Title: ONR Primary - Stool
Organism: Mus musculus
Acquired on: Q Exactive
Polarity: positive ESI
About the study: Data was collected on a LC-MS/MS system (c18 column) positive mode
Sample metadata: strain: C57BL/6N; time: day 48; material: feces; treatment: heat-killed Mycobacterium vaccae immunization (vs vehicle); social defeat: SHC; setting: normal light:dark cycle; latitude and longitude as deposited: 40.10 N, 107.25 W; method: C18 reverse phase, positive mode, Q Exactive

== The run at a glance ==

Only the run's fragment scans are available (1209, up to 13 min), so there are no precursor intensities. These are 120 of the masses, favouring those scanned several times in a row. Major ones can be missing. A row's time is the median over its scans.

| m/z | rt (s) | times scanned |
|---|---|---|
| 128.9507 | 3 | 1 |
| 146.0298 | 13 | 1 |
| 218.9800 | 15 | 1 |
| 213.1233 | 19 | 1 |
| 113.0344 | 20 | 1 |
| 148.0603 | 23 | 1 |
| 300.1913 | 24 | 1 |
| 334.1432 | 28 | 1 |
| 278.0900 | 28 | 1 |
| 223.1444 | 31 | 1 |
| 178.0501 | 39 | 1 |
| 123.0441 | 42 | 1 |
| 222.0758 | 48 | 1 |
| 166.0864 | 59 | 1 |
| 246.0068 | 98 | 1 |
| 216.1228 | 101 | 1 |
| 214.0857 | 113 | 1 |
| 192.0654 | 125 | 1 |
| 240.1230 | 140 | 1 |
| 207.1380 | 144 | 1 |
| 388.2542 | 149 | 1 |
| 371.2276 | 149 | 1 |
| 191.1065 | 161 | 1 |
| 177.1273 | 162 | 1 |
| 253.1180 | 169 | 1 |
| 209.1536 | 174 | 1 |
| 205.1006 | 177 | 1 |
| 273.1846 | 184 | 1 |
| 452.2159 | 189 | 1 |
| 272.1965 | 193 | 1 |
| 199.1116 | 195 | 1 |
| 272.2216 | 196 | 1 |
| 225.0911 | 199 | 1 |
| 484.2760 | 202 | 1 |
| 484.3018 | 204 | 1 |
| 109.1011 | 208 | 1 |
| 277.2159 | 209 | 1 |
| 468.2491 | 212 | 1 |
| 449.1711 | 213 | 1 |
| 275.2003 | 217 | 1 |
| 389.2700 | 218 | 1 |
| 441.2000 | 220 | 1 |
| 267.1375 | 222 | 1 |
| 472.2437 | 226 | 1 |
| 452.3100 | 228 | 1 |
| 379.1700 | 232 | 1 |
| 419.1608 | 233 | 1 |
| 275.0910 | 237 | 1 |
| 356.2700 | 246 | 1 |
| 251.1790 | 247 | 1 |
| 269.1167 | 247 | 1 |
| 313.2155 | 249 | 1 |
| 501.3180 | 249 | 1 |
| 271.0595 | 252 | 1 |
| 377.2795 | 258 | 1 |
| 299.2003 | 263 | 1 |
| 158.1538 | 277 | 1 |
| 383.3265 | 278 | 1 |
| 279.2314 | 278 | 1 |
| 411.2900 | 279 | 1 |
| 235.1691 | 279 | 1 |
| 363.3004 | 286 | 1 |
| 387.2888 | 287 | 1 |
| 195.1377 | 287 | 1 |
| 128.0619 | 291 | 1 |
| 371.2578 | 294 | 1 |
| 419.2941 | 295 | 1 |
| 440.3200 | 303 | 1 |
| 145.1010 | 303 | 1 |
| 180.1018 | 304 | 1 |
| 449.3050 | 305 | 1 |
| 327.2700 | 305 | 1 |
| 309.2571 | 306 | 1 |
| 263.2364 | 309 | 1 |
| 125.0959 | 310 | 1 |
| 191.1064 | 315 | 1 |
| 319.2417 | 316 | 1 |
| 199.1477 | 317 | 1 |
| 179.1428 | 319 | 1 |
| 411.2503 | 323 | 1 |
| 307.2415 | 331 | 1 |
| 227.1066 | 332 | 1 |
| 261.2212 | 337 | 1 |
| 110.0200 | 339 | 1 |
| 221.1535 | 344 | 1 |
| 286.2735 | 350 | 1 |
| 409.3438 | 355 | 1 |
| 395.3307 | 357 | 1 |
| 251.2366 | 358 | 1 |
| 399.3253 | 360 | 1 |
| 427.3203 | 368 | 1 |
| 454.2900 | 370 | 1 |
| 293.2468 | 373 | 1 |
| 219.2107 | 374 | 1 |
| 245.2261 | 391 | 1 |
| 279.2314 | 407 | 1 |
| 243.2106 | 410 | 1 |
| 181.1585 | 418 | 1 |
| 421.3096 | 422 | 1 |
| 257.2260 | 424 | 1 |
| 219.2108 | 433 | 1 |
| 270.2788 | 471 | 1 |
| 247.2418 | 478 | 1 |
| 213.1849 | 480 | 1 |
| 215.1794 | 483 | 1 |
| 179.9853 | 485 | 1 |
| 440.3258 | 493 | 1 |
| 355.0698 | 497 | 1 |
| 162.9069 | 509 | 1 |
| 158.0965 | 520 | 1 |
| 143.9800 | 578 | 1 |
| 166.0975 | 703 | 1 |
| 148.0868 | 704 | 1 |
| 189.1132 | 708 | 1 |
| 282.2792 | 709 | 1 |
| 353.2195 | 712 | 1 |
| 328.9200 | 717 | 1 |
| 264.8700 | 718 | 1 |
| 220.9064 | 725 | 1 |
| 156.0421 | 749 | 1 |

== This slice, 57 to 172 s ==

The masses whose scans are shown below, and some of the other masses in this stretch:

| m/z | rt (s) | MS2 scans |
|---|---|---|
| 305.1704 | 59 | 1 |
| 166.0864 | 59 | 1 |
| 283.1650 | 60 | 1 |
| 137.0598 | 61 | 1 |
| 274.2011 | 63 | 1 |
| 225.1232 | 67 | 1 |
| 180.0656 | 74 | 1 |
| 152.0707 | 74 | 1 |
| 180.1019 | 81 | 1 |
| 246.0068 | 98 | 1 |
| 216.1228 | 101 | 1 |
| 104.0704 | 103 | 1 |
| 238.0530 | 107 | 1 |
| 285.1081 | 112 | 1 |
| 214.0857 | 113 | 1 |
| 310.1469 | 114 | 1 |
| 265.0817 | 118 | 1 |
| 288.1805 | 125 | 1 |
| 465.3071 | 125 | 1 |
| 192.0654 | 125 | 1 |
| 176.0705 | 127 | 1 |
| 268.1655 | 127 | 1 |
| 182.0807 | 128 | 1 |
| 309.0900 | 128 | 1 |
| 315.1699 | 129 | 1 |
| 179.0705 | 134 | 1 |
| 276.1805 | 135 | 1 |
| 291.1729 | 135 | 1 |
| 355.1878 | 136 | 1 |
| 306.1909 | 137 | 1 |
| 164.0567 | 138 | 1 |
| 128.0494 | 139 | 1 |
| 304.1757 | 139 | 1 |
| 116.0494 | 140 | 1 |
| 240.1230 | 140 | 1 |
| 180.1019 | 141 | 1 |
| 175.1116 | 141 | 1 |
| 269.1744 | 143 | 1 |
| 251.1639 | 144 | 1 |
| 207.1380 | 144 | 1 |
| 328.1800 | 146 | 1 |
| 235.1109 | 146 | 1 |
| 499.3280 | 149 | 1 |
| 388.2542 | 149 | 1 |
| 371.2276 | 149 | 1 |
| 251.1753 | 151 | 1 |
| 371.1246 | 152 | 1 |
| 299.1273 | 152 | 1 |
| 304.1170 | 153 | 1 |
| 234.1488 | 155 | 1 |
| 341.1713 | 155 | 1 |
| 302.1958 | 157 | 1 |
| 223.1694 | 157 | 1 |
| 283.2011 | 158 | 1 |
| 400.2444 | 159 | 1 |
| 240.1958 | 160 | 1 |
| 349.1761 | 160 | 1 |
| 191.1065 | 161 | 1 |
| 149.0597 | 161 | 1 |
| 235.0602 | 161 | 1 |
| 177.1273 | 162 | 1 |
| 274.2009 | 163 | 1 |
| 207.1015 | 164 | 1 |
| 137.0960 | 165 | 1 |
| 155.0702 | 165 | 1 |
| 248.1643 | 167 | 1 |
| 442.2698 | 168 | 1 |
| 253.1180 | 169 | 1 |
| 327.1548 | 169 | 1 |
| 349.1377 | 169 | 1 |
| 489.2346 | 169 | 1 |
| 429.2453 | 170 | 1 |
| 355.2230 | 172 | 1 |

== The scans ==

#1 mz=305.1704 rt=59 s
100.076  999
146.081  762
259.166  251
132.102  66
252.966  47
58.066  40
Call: Ion C13H25N2O6+, likely [M+H]+ of C13H24N2O6; structure open.
Fragment ions:
m/z 259.166 C12H23N2O4+ (CH2O2 lost)
m/z 146.081 C6H12NO3+
m/z 132.102 C6H14NO2+
m/z 100.076 C5H10NO+
m/z 58.066 C3H8N+
Chance of each structure for C13H24N2O6 [M+H]+:
CCC(C)C(NC(=O)C(NC(C)C(=O)O)C(C)O)C(=O)O (in silico) (0.05)
CCC(C)C(NC(=O)C(C)NC(C(=O)O)C(C)O)C(=O)O (in silico) (0.05)
none of these (0.90)

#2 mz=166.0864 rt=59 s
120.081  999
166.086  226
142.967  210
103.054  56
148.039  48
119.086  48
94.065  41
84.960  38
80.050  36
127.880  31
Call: Ion C9H12NO2+, likely [M+H]+ of C9H11NO2; structure open. Likely class: Carboxylic acids and derivatives.
Fragment ions:
m/z 166.086 C9H12NO2+ precursor
m/z 120.081 C8H10N+ (CH2O2 lost)
m/z 103.054 C8H7+ (CH5NO2 lost)
m/z 94.065 C6H8N+ (C3H4O2 lost)
Chance of each structure for C9H11NO2 [M+H]+:
Phenylalanine, NC(Cc1ccccc1)C(=O)O (0.48)
none of these (0.52)

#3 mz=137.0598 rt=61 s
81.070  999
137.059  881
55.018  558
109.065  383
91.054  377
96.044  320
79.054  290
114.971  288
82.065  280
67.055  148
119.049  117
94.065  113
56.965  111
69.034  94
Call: Ion formula C8H9O2+; adduct and structure open.
Fragment ions:
m/z 137.059 C8H9O2+ precursor
m/z 119.049 C8H7O+ (H2O lost)
m/z 109.065 C7H9O+ (CO lost)
m/z 91.054 C7H7+ (CH2O2 lost)
m/z 81.070 C6H9+ (C2O2 lost)
m/z 79.054 C6H7+ (C2H2O2 lost)
m/z 69.034 C4H5O+ (C4H4O lost)
m/z 67.055 C5H7+ (C3H2O2 lost)
m/z 55.018 C3H3O+ (C5H6O lost)

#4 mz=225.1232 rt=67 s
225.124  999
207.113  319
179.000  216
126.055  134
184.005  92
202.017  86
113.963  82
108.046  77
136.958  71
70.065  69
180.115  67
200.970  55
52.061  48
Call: Ion C11H17N2O3+, likely [M+H]+ of C11H16N2O3; structure open.

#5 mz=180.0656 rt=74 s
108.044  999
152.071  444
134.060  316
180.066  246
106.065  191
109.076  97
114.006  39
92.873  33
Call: Ion formula C9H10NO3+; adduct and structure open.
Fragment ions:
m/z 180.066 C9H10NO3+ precursor
m/z 152.071 C8H10NO2+ (CO lost)
m/z 134.060 C8H8NO+ (CH2O2 lost)
m/z 108.044 C6H6NO+ (C3H4O2 lost)
m/z 106.065 C7H8N+ (C2H2O3 lost)
Chance of each structure:
2-[2-formyl-5-(hydroxymethyl)pyrrol-1-yl]propanoic acid, CC(C(=O)O)n1c(C=O)ccc1CO as [M+H-H2O]+ (in silico) (0.17)
CC1C(=O)OCc2ccc(C=O)n21 as [M+H]+ (0.04)
none of these (0.79)

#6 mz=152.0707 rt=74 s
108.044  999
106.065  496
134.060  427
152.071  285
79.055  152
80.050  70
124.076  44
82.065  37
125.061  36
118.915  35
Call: Ion formula C8H10NO2+; adduct and structure open. Possibly formed in the source.
Fragment ions:
m/z 152.071 C8H10NO2+ precursor
m/z 134.060 C8H8NO+ (H2O lost)
m/z 124.076 C7H10NO+ (CO lost)
m/z 108.044 C6H6NO+ (C2H4O lost)
m/z 106.065 C7H8N+ (CH2O2 lost)
m/z 80.050 C5H6N+ (C3H4O2 lost)
m/z 79.055 C6H7+ (C2H3NO2 lost)

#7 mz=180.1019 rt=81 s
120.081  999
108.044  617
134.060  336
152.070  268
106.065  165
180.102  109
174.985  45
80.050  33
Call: Ion C10H14NO2+, likely [M+H]+ of C10H13NO2; structure open.
Fragment ions:
m/z 180.102 C10H14NO2+ precursor
m/z 152.070 C8H10NO2+ (C2H4 lost)
m/z 134.060 C8H8NO+ (C2H6O lost)
m/z 120.081 C8H10N+ (C2H4O2 lost)
m/z 108.044 C6H6NO+ (C4H8O lost)
m/z 106.065 C7H8N+ (C3H6O2 lost)
Chance of each structure for C10H13NO2 [M+H]+:
N-[4-(2-hydroxyethyl)phenyl]acetamide, CC(=O)Nc1ccc(CCO)cc1 (0.06)
Methyl l-phenylalaninate, COC(=O)C(N)Cc1ccccc1 (0.04)
none of these (0.90)

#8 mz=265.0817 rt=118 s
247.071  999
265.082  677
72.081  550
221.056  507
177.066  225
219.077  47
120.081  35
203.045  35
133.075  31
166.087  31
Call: Best ion formula, uncertain: C12H13N2O5+.
Fragment ions:
m/z 265.082 C12H13N2O5+ precursor
m/z 247.071 C12H11N2O4+ (H2O lost)
m/z 221.056 C10H9N2O4+ (C2H4O lost)
m/z 219.077 C11H11N2O3+ (CH2O2 lost)
m/z 177.066 C9H9N2O2+ (C3H4O3 lost)

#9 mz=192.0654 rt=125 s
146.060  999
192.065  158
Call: Ion C10H10NO3+, likely [M+H]+ of C10H9NO3; structure open.
Fragment ions:
m/z 192.065 C10H10NO3+ precursor
m/z 146.060 C9H8NO+ (CH2O2 lost)
Chance of each structure for C10H9NO3 [M+H]+:
5-hydroxyindole-3-acetic acid, O=C(O)Cc1c[nH]c2ccc(O)cc12 (0.34)
(2-oxo-2,3-dihydro-1H-indol-3-yl)acetic acid, O=C(O)CC1C(O)=Nc2ccccc21 (0.04)
none of these (0.62)

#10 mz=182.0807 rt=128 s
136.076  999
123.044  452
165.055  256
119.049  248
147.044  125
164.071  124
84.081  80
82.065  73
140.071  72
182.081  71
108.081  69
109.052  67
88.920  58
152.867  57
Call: [M+H]+ of Tyrosine (C9H11NO3); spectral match. NC(Cc1ccc(O)cc1)C(=O)O Regioisomers cannot be ruled out by MS2.
Fragment ions:
m/z 182.081 C9H12NO3+ precursor
m/z 165.055 C9H9O3+ (NH3 lost)
m/z 147.044 C9H7O2+ (H2O + NH3 lost)
m/z 136.076 C8H10NO+ (CH2O2 lost)
m/z 123.044 C7H7O2+ (C2H5NO lost)
m/z 119.049 C8H7O+ (CH5NO2 lost)

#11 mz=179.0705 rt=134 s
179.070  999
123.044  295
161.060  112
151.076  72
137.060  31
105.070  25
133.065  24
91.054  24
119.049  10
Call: Ion C10H11O3+, likely [M+H]+ of C10H10O3; structure open.
Fragment ions:
m/z 179.070 C10H11O3+ precursor
m/z 161.060 C10H9O2+ (H2O lost)
m/z 151.076 C9H11O2+ (CO lost)
m/z 137.060 C8H9O2+ (C2H2O lost)
m/z 133.065 C9H9O+ (CH2O2 lost)
m/z 123.044 C7H7O2+ (C3H4O lost)
m/z 105.070 C8H9+ (C2H2O3 lost)
m/z 91.054 C7H7+ (C3H4O3 lost)
Chance of each structure for C10H10O3 [M+H]+:
5,6-dihydroxy-2-methyl-2,3-dihydroinden-1-one, CC1Cc2cc(O)c(O)cc2C1=O (0.18)
3-(3,4-dihydroxyphenyl)-2-methylprop-2-enal, CC(C=O)=Cc1ccc(O)c(O)c1 (0.04)
6,7-dihydroxy-3,4-dihydro-2H-naphthalen-1-one, O=C1CCCc2cc(O)c(O)cc21 (0.03)
none of these (0.75)

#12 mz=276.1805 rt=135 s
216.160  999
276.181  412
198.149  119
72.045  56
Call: Ion C13H26NO5+, likely [M+H]+ of C13H25NO5; structure open.
Fragment ions:
m/z 276.181 C13H26NO5+ precursor
m/z 216.160 C11H22NO3+ (C2H4O2 lost)
m/z 198.149 C11H20NO2+ (C2H6O3 lost)
m/z 72.045 C3H6NO+

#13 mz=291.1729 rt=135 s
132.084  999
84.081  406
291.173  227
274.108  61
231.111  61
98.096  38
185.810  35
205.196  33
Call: Ion C13H27N2O3S+, likely [M+H]+ of C13H26N2O3S; structure open.
Fragment ions:
m/z 291.173 C13H27N2O3S+ precursor
m/z 132.084 C6H14NS+
m/z 84.081 C5H10N+

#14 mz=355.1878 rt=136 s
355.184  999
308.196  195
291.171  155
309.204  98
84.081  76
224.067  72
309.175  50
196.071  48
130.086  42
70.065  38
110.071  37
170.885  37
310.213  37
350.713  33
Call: By mass alone: 130.086 C6H12NO2+, 110.071 C5H8N3+, 84.081 C5H10N+, 70.065 C4H8N+. Often a marker: 110.071 (histidine immonium), 84.081 (lysine or pipecolate immonium), 70.065 (proline immonium); isomers are possible.

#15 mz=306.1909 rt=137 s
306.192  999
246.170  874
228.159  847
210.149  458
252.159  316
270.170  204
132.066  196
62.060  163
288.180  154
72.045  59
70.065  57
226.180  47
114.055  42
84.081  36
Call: Ion C14H28NO6+, likely [M+H]+ of C14H27NO6; structure open.
Fragment ions:
m/z 306.192 C14H28NO6+ precursor
m/z 288.180 C14H26NO5+ (H2O lost)
m/z 270.170 C14H24NO4+ (2 H2O lost)
m/z 252.159 C14H22NO3+ (3 H2O lost)
m/z 246.170 C12H24NO4+ (C2H4O2 lost)
m/z 228.159 C12H22NO3+ (C2H6O3 lost)
m/z 226.180 C13H24NO2+ (CH4O4 lost)
m/z 210.149 C12H20NO2+
m/z 132.066 C5H10NO3+
m/z 114.055 C5H8NO2+
m/z 84.081 C5H10N+
m/z 72.045 C3H6NO+
m/z 70.065 C4H8N+
m/z 62.060 C2H8NO+

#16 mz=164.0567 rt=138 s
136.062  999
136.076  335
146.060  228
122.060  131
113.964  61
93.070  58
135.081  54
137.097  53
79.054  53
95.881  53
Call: Ion C6H6N5O+, likely [M+H]+ of C6H5N5O; structure open.
Fragment ions:
m/z 136.062 C5H6N5+ (CO lost)
Chance of each structure for C6H5N5O [M+H]+:
N-(7H-purin-6-yl)formamide, O=CNc1ncnc2nc[nH]c12 (in silico) (0.13)
none of these (0.87)

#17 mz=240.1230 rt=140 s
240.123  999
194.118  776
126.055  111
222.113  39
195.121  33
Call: Ion C12H18NO4+, likely [M+H]+ of C12H17NO4; structure open. Likely class: Carboxylic acids and derivatives.
Fragment ions:
m/z 240.123 C12H18NO4+ precursor
m/z 222.113 C12H16NO3+ (H2O lost)
m/z 194.118 C11H16NO2+ (CH2O2 lost)
m/z 126.055 C6H8NO2+

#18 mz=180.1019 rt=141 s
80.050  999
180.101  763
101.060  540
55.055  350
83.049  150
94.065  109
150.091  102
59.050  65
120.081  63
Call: Ion formula C10H14NO2+; adduct and structure open.
Fragment ions:
m/z 180.101 C10H14NO2+ precursor
m/z 150.091 C9H12NO+ (CH2O lost)
m/z 120.081 C8H10N+ (C2H4O2 lost)
m/z 101.060 C5H9O2+ (C5H5N lost)
m/z 94.065 C6H8N+ (C4H6O2 lost)
m/z 83.049 C5H7O+ (C5H7NO lost)
m/z 80.050 C5H6N+
m/z 59.050 C3H7O+
m/z 55.055 C4H7+
Chance of each structure for C10H14NO2 [M]+:
carboxybutylpyridinium, O=C(O)CCCC[n+]1ccccc1 (0.29)
none of these (0.71)

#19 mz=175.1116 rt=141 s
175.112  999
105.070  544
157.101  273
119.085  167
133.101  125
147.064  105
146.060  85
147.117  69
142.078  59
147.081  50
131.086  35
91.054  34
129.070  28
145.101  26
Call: Ion formula C12H15O+; adduct and structure open.
Fragment ions:
m/z 175.112 C12H15O+ precursor
m/z 157.101 C12H13+ (H2O lost)
m/z 147.117 C11H15+ (CO lost)
m/z 147.081 C10H11O+ (C2H4 lost)
m/z 145.101 C11H13+ (CH2O lost)
m/z 142.078 C11H10+•
m/z 133.101 C10H13+ (C2H2O lost)
m/z 131.086 C10H11+ (C2H4O lost)
m/z 129.070 C10H9+ (C2H6O lost)
m/z 119.085 C9H11+ (C3H4O lost)
m/z 105.070 C8H9+ (C4H6O lost)
m/z 91.054 C7H7+ (C5H8O lost)

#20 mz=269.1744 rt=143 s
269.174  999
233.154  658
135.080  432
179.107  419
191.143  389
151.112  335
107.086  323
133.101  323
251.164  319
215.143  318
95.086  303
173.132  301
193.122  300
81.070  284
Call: Ion C15H25O4+, likely [M+H]+ of C15H24O4; structure open.
Fragment ions:
m/z 269.174 C15H25O4+ precursor
m/z 251.164 C15H23O3+ (H2O lost)
m/z 233.154 C15H21O2+ (2 H2O lost)
m/z 215.143 C15H19O+ (3 H2O lost)
m/z 193.122 C12H17O2+ (C3H8O2 lost)
m/z 191.143 C13H19O+ (C2H6O3 lost)
m/z 179.107 C11H15O2+ (C4H10O2 lost)
m/z 173.132 C13H17+
m/z 151.112 C10H15O+
m/z 135.080 C9H11O+
m/z 133.101 C10H13+
m/z 107.086 C8H11+
m/z 95.086 C7H11+
m/z 81.070 C6H9+
Chance of each structure for C15H24O4 [M+H]+:
Deoxydihydro-artemisinin, CC1CCC2C(C)C(O)OC3OC4(C)CCC1C32O4 (0.10)
CC1CCC2C(C)COC3OC4(C)CCC1C32OO4 (0.03)
none of these (0.87)

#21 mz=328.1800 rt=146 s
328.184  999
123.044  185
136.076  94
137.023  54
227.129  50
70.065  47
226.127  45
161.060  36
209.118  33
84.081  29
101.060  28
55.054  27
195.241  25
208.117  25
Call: By mass alone: 136.076 C8H10NO+, 123.044 C7H7O2+, 101.060 C5H9O2+, 84.081 C5H10N+, 70.065 C4H8N+, 55.054 C4H7+. Often a marker: 136.076 (tyrosine immonium), 84.081 (lysine or pipecolate immonium), 70.065 (proline immonium); isomers are possible.

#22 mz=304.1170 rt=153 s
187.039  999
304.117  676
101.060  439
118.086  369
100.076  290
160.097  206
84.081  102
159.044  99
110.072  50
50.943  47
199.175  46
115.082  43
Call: Tentative formulas, best first: C16H18NO5+, score 0.83. Top candidate: [M+H]+ of C16H17NO5. Assuming C16H18NO5+: fragment formulas: 187.039 C11H7O3+, 159.044 C10H7O2+, 118.086 C5H12NO2+, 101.060 C5H9O2+, 100.076 C5H10NO+, 84.081 C5H10N+.

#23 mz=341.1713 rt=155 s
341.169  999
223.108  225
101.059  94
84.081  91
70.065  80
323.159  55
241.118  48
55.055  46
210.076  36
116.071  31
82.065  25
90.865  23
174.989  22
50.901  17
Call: Best ion formula, uncertain: C16H25N2O6+.
Fragment ions:
m/z 341.169 C16H25N2O6+ precursor
m/z 323.159 C16H23N2O5+ (H2O lost)
m/z 241.118 C11H17N2O4+
m/z 223.108 C11H15N2O3+
m/z 210.076 C10H12NO4+
m/z 116.071 C5H10NO2+
m/z 101.059 C5H9O2+
m/z 84.081 C5H10N+
m/z 82.065 C5H8N+
m/z 70.065 C4H8N+
m/z 55.055 C4H7+

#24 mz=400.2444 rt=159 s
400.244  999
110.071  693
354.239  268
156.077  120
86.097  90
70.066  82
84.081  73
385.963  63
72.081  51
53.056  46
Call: Losses from the precursor: CH2O2 to 354.239. Tentative formulas, best first: C19H34N3O6+, score 0.75. Top candidate: [M+H]+ of C19H33N3O6. Assuming C19H34N3O6+: assigned product ions: 354.239 C18H32N3O4+, 156.077 C6H10N3O2+, 110.071 C5H8N3+, 86.097 C5H12N+, 84.081 C5H10N+, 72.081 C4H10N+, 70.066 C4H8N+.

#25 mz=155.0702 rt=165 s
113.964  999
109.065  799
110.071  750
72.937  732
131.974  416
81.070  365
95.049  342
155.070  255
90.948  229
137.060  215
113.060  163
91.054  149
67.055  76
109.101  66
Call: Ion formula C8H11O3+; adduct and structure open. This scan alone may not settle the call.

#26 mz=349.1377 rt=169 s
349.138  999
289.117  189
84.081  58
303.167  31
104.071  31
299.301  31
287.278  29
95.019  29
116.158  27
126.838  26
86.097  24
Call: Losses from the precursor: C2H4O2 to 289.117. By mass alone: 104.071 C4H10NO2+, 86.097 C5H12N+, 84.081 C5H10N+. Often a marker: 84.081 (lysine or pipecolate immonium); isomers are possible.

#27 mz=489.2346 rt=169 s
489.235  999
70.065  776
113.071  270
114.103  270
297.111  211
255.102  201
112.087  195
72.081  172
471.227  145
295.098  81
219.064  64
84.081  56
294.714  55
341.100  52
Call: Best ion formula, uncertain: C24H33N4O7+. This scan alone may not settle the call.
Fragment ions:
m/z 489.235 C24H33N4O7+ precursor
m/z 297.111 C18H17O4+
m/z 295.098 C18H15O4+
m/z 255.102 C16H15O3+
m/z 219.064 C12H11O4+
m/z 114.103 C5H12N3+
m/z 113.071 C5H9N2O+
m/z 112.087 C5H10N3+
m/z 84.081 C5H10N+
m/z 72.081 C4H10N+
m/z 70.065 C4H8N+

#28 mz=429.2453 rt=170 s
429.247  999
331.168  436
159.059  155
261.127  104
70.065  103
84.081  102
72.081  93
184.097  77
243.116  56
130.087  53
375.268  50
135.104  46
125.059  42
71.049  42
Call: By mass alone: 130.087 C6H12NO2+, 125.059 C7H9O2+, 84.081 C5H10N+, 72.081 C4H10N+, 71.049 C4H7O+, 70.065 C4H8N+. Often a marker: 84.081 (lysine or pipecolate immonium), 70.065 (proline immonium); isomers are possible.

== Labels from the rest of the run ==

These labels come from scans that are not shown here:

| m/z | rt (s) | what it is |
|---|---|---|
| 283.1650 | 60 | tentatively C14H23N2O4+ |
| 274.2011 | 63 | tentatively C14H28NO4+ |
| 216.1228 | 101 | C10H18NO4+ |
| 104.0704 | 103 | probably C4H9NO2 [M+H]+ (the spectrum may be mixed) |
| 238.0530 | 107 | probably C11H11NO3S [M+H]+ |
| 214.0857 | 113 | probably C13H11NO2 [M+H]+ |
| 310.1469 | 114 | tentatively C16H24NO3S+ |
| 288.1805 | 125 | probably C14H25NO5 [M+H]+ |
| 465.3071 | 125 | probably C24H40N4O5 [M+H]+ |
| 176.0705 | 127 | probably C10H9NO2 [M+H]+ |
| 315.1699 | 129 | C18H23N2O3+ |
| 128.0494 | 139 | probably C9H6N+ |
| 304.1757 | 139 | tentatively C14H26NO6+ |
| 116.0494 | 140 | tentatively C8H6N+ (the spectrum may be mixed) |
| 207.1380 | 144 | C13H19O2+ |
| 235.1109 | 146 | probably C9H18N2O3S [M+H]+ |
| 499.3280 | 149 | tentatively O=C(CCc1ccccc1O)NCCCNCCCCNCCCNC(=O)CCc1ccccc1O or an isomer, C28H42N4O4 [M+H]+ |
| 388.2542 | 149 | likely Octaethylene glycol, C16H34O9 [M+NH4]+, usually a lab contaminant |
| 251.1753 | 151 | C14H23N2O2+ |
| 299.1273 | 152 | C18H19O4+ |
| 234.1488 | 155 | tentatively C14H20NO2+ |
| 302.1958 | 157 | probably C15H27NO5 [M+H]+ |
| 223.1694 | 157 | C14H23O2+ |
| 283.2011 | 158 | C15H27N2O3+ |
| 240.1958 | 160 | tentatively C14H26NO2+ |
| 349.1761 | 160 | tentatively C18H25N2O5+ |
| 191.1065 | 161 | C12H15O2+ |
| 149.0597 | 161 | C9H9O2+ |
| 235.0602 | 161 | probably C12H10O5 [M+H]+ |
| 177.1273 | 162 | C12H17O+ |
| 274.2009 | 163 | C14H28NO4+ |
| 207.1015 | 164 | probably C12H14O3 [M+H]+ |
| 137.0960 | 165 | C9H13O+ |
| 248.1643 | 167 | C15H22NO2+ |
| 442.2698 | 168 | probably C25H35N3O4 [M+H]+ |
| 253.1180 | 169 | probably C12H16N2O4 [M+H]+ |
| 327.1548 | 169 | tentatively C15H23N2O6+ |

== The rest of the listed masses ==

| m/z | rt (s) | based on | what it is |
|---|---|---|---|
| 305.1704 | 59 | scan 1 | probably C13H24N2O6 [M+H]+ |
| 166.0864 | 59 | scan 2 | probably C9H11NO2 [M+H]+ |
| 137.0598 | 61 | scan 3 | C8H9O2+ |
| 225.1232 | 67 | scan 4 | probably C11H16N2O3 [M+H]+ |
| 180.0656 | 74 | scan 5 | C9H10NO3+ |
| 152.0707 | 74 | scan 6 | C8H10NO2+ |
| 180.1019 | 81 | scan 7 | probably C10H13NO2 [M+H]+ |
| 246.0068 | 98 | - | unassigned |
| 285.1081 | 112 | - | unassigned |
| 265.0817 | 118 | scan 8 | tentatively C12H13N2O5+ |
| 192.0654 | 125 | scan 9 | probably C10H9NO3 [M+H]+ |
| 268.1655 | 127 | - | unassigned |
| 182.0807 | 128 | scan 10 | putatively Tyrosine, C9H11NO3 [M+H]+ |
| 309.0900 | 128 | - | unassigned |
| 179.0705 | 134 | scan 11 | probably C10H10O3 [M+H]+ |
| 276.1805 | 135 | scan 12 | probably C13H25NO5 [M+H]+ |
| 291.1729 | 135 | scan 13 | probably C13H26N2O3S [M+H]+ |
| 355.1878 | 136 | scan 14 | unassigned |
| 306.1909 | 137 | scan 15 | probably C14H27NO6 [M+H]+ |
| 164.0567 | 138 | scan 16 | probably C6H5N5O [M+H]+ |
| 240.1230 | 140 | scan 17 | probably C12H17NO4 [M+H]+ |
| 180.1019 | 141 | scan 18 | C10H14NO2+ |
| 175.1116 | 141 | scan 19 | C12H15O+ |
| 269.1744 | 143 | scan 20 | probably C15H24O4 [M+H]+ |
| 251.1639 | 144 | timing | probably [M+H-H2O]+ of the molecule that gives 269.1744 (C15H24O4) |
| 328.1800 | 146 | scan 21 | unassigned |
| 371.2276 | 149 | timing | probably [M+H]+ of the molecule that gives 388.2542 (likely Octaethylene glycol), usually a lab contaminant |
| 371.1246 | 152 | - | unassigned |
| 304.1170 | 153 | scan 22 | unassigned |
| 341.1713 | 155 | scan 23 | tentatively C16H25N2O6+ |
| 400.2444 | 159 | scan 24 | unassigned |
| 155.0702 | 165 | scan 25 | probably C8H11O3+ |
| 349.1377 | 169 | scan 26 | unassigned |
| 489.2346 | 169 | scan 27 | tentatively C24H33N4O7+ |
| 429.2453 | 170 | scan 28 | unassigned |
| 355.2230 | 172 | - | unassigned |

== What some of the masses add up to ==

- At 143 s, 2 masses probably come from one molecule, C15H24O4: 269.1744 [M+H]+ and 251.1639 [M+H-H2O]+.
- At 149 s, 2 masses probably come from one molecule, likely Octaethylene glycol (C16H34O9), usually a lab contaminant: 388.2542 [M+NH4]+ and 371.2276 [M+H]+.